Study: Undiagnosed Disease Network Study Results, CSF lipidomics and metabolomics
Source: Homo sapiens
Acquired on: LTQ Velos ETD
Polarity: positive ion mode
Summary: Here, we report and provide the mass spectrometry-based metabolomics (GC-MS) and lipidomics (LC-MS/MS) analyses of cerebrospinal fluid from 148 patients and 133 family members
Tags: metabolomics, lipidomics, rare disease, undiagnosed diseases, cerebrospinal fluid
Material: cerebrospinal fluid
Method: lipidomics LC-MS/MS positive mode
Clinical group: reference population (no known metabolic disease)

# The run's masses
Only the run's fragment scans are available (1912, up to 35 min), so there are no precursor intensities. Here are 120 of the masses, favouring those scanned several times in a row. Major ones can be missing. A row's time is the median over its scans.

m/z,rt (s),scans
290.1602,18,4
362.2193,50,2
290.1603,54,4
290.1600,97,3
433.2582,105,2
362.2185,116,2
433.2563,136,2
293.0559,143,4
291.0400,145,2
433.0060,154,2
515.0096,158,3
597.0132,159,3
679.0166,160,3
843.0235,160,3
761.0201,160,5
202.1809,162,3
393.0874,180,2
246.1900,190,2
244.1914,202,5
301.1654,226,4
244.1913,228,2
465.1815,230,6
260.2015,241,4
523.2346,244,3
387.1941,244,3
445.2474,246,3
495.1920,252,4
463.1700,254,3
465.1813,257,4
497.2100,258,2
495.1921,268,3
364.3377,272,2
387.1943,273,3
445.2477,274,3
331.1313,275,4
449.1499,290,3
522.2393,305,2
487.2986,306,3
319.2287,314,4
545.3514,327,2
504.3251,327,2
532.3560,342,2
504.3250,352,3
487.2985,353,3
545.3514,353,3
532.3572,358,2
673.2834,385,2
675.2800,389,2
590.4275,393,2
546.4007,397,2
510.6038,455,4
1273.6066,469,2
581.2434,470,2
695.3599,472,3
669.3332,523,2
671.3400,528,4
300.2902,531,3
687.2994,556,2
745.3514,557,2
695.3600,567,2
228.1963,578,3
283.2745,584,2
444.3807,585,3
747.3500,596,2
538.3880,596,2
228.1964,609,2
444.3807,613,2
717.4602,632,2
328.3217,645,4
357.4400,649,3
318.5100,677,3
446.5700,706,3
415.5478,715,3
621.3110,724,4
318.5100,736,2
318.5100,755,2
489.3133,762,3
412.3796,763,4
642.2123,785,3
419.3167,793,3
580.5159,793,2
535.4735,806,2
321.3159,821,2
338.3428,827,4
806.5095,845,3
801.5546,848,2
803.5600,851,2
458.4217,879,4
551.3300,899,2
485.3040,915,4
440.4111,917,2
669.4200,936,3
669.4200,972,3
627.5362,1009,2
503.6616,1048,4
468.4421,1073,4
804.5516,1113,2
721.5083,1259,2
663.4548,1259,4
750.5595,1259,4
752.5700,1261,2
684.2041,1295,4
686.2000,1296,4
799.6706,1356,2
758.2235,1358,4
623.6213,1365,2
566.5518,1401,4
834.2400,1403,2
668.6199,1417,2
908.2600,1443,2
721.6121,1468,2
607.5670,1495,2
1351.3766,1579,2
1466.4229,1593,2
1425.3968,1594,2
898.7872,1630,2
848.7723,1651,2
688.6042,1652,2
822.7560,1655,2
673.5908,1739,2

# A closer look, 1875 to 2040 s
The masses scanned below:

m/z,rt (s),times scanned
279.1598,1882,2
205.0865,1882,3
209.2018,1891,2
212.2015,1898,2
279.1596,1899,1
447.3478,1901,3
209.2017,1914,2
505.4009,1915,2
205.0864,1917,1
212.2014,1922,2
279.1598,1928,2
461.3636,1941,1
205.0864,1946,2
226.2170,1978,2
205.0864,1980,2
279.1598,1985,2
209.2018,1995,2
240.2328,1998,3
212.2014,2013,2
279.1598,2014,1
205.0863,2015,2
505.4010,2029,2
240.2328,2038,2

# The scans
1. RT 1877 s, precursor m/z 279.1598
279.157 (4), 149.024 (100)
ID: Ion C16H23O4+, likely [M+H]+ of C16H22O4; structure open.
Chance of each structure for C16H22O4 [M+H]+: Dibutyl phthalate, CCCCOC(=O)c1ccccc1C(=O)OCCCC 0.30; Diisobutyl phthalate, CC(C)COC(=O)c1ccccc1C(=O)OCC(C)C 0.07; Octyl hydrogen phthalate, CCCCCCCCOC(=O)c1ccccc1C(=O)O 0.07; something else 0.56
Peak formulas, by exact mass: 149.024 = C8H5O3+ (C8H18O lost); 279.157 = precursor

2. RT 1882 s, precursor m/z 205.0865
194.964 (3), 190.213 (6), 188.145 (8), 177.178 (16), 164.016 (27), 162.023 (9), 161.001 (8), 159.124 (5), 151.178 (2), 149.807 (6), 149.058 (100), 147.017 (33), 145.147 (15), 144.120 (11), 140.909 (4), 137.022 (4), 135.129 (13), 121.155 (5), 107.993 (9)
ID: Ion formula probably C12H13O3+. A better scan would help confirm this. Some main peaks are unassigned, so the spectrum may be mixed.

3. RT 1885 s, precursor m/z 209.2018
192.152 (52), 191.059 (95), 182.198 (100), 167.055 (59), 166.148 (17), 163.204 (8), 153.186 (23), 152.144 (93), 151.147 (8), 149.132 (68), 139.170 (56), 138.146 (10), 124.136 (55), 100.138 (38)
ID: Ion formula probably C13H25N2+. A better scan would help confirm this.

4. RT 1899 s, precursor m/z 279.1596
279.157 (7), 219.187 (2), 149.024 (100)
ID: Ion C16H23O4+, likely [M+H]+ of C16H22O4; structure open. Likely class: Benzene and substituted derivatives.
Chance of each structure for C16H22O4 [M+H]+: Dibutyl phthalate, CCCCOC(=O)c1ccccc1C(=O)OCCCC 0.30; Diisobutyl phthalate, CC(C)COC(=O)c1ccccc1C(=O)OCC(C)C 0.07; Octyl hydrogen phthalate, CCCCCCCCOC(=O)c1ccccc1C(=O)O 0.07; something else 0.56
Peak formulas, by exact mass: 149.024 = C8H5O3+ (C8H18O lost)

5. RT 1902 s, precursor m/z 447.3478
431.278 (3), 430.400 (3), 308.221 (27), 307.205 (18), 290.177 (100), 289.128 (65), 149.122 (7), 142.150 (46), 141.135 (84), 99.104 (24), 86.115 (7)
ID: Ion formula probably C28H47O4+. A better scan would help confirm this. Some main peaks are unassigned, so the spectrum may be mixed.

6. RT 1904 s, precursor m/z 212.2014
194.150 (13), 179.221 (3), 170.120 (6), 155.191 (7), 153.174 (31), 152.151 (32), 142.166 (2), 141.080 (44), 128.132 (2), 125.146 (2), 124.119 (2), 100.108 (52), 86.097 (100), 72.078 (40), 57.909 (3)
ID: Ion C13H26NO+, likely [M+H]+ of C13H25NO; structure open.

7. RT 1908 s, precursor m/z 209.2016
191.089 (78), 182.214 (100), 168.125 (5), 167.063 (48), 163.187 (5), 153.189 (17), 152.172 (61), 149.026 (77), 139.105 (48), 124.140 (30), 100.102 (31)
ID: Ion formula probably C13H25N2+. A better scan would help confirm this.

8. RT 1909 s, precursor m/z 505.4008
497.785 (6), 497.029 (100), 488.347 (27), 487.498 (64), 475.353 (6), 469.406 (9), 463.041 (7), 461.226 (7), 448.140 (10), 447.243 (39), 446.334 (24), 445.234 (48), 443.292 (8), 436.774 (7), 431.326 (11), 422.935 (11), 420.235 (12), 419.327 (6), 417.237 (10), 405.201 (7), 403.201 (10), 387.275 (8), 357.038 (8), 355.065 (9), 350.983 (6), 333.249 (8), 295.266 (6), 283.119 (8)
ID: Ion formula probably C30H53N2O4+. A better scan would help confirm this.

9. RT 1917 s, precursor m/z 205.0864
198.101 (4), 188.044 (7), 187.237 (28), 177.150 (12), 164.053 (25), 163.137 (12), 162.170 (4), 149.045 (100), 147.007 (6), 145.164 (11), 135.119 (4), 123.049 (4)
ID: Ion formula probably C12H13O3+. A better scan would help confirm this. Some main peaks are unassigned, so the spectrum may be mixed.

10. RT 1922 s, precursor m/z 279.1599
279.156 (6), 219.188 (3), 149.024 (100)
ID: Ion C16H23O4+, likely [M+H]+ of C16H22O4; structure open.
Chance of each structure for C16H22O4 [M+H]+: Dibutyl phthalate, CCCCOC(=O)c1ccccc1C(=O)OCCCC 0.30; Diisobutyl phthalate, CC(C)COC(=O)c1ccccc1C(=O)OCC(C)C 0.07; Octyl hydrogen phthalate, CCCCCCCCOC(=O)c1ccccc1C(=O)O 0.07; something else 0.56
Peak formulas, by exact mass: 149.024 = C8H5O3+ (C8H18O lost)

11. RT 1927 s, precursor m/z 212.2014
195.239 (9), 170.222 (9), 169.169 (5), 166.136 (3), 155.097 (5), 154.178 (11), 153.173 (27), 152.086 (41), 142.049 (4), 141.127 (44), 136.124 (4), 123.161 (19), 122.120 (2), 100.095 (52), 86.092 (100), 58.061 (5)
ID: Ion formula probably C13H26NO+. A better scan would help confirm this.

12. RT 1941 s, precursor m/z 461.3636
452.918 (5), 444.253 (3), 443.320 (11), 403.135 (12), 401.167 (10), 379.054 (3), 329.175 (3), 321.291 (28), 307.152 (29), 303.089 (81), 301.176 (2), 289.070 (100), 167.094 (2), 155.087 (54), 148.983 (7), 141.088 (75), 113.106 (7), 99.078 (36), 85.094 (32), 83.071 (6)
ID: Ion formula probably C29H49O4+. This ion alone may not settle the call. Some main peaks are unassigned, so the spectrum may be mixed.

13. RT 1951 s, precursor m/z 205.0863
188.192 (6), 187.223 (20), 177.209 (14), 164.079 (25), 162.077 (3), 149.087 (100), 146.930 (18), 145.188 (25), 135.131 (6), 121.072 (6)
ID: Composition C12H13O3+; not identified further. A better scan would help confirm this. Some main peaks are unassigned, so the spectrum may be mixed.

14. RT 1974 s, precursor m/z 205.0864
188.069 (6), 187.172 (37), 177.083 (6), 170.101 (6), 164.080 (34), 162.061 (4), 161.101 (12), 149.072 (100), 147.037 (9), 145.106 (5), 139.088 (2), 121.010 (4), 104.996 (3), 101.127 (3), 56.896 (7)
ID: Ion formula probably C12H13O3+. A better scan would help confirm this. Some main peaks are unassigned, so the spectrum may be mixed.

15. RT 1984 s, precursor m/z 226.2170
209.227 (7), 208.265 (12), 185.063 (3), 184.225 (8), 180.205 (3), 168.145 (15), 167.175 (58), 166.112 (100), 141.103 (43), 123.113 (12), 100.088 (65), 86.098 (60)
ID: Ion formula probably C14H28NO+. A better scan would help confirm this.

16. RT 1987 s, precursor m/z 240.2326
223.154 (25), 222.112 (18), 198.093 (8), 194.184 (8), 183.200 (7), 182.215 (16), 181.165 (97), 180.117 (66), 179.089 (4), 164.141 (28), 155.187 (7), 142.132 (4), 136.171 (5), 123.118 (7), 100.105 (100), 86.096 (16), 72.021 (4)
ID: Ion formula probably C15H30NO+. A better scan would help confirm this.

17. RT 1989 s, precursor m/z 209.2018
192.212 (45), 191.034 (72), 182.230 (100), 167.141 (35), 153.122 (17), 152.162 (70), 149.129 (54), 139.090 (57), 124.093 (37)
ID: Likely siloxane background ion. A better scan would help confirm this.

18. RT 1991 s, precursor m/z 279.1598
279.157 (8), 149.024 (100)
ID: Ion C16H23O4+, likely [M+H]+ of C16H22O4; structure open.
Chance of each structure for C16H22O4 [M+H]+: Dibutyl phthalate, CCCCOC(=O)c1ccccc1C(=O)OCCCC 0.30; Diisobutyl phthalate, CC(C)COC(=O)c1ccccc1C(=O)OCC(C)C 0.07; Octyl hydrogen phthalate, CCCCCCCCOC(=O)c1ccccc1C(=O)O 0.07; something else 0.56
Peak formulas, by exact mass: 149.024 = C8H5O3+ (C8H18O lost); 279.157 = precursor

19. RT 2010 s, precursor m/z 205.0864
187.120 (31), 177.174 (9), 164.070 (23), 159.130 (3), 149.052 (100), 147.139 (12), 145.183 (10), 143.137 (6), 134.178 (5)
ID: Ion formula probably C12H13O3+. A better scan would help confirm this. Some main peaks are unassigned, so the spectrum may be mixed.

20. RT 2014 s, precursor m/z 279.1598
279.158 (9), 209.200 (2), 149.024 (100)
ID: Ion C16H23O4+, likely [M+H]+ of C16H22O4; structure open. Likely class: Benzene and substituted derivatives.
Chance of each structure for C16H22O4 [M+H]+: Dibutyl phthalate, CCCCOC(=O)c1ccccc1C(=O)OCCCC 0.30; Diisobutyl phthalate, CC(C)COC(=O)c1ccccc1C(=O)OCC(C)C 0.07; Octyl hydrogen phthalate, CCCCCCCCOC(=O)c1ccccc1C(=O)O 0.07; something else 0.56
Peak formulas, by exact mass: 149.024 = C8H5O3+ (C8H18O lost); 279.158 = precursor

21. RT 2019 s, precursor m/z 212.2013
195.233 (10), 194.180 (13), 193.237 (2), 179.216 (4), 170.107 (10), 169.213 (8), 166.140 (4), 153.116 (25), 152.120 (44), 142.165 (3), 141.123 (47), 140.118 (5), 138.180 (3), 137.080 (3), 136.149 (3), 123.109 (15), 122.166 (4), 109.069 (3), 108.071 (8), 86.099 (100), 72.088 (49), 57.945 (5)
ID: Ion formula probably C13H26NO+.

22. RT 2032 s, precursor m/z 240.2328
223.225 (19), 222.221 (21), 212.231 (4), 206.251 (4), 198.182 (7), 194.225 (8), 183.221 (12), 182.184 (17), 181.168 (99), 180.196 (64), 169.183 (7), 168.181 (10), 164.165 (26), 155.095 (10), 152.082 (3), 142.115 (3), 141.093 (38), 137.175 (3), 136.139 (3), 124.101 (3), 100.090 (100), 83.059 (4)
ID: Ion formula probably C15H30NO+. A better scan would help confirm this.

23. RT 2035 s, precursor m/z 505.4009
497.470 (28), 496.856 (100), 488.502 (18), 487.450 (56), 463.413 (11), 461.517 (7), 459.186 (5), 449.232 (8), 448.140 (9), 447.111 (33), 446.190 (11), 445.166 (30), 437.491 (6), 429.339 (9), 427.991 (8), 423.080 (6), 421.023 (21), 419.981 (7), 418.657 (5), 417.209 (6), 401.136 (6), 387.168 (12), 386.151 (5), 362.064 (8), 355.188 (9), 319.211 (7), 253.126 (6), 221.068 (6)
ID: Ion formula probably C30H53N2O4+. A better scan would help confirm this.

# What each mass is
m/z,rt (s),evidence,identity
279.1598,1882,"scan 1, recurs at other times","probably C16H22O4 [M+H]+ (perhaps background, or a peak's tail)"
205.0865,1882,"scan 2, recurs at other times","tentatively C12H13O3+ (the spectrum may be mixed) (perhaps background, or a peak's tail)"
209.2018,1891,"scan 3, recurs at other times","tentatively C13H25N2+ (perhaps background, or a peak's tail)"
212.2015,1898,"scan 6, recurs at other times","probably C13H25NO [M+H]+ (perhaps background, or a peak's tail)"
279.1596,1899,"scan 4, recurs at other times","probably C16H22O4 [M+H]+ (perhaps background, or a peak's tail)"
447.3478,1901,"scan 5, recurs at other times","tentatively C28H47O4+ (the spectrum may be mixed) (perhaps background, or a peak's tail)"
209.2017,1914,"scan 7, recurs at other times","tentatively C13H25N2+ (perhaps background, or a peak's tail)"
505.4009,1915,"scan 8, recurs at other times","tentatively C30H53N2O4+ (perhaps background, or a peak's tail)"
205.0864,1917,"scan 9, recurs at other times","tentatively C12H13O3+ (the spectrum may be mixed) (perhaps background, or a peak's tail)"
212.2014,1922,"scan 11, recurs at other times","tentatively C13H26NO+ (perhaps background, or a peak's tail)"
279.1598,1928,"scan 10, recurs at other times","probably C16H22O4 [M+H]+ (perhaps background, or a peak's tail)"
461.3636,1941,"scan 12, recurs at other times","tentatively C29H49O4+ (the spectrum may be mixed) (perhaps background, or a peak's tail)"
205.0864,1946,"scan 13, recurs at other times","probably C12H13O3+ (the spectrum may be mixed) (perhaps background, or a peak's tail)"
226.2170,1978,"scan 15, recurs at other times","tentatively C14H28NO+ (perhaps background, or a peak's tail)"
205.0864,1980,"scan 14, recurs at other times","tentatively C12H13O3+ (the spectrum may be mixed) (perhaps background, or a peak's tail)"
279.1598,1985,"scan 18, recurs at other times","probably C16H22O4 [M+H]+ (perhaps background, or a peak's tail)"
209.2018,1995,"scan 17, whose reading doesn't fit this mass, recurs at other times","unlabelled (perhaps background, or a peak's tail)"
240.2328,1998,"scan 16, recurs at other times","tentatively C15H30NO+ (perhaps background, or a peak's tail)"
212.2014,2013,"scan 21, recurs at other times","tentatively C13H26NO+ (perhaps background, or a peak's tail)"
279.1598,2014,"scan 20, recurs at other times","probably C16H22O4 [M+H]+ (perhaps background, or a peak's tail)"
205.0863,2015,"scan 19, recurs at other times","tentatively C12H13O3+ (the spectrum may be mixed) (perhaps background, or a peak's tail)"
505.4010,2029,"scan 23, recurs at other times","tentatively C30H53N2O4+ (perhaps background, or a peak's tail)"
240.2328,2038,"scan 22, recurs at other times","tentatively C15H30NO+ (perhaps background, or a peak's tail)"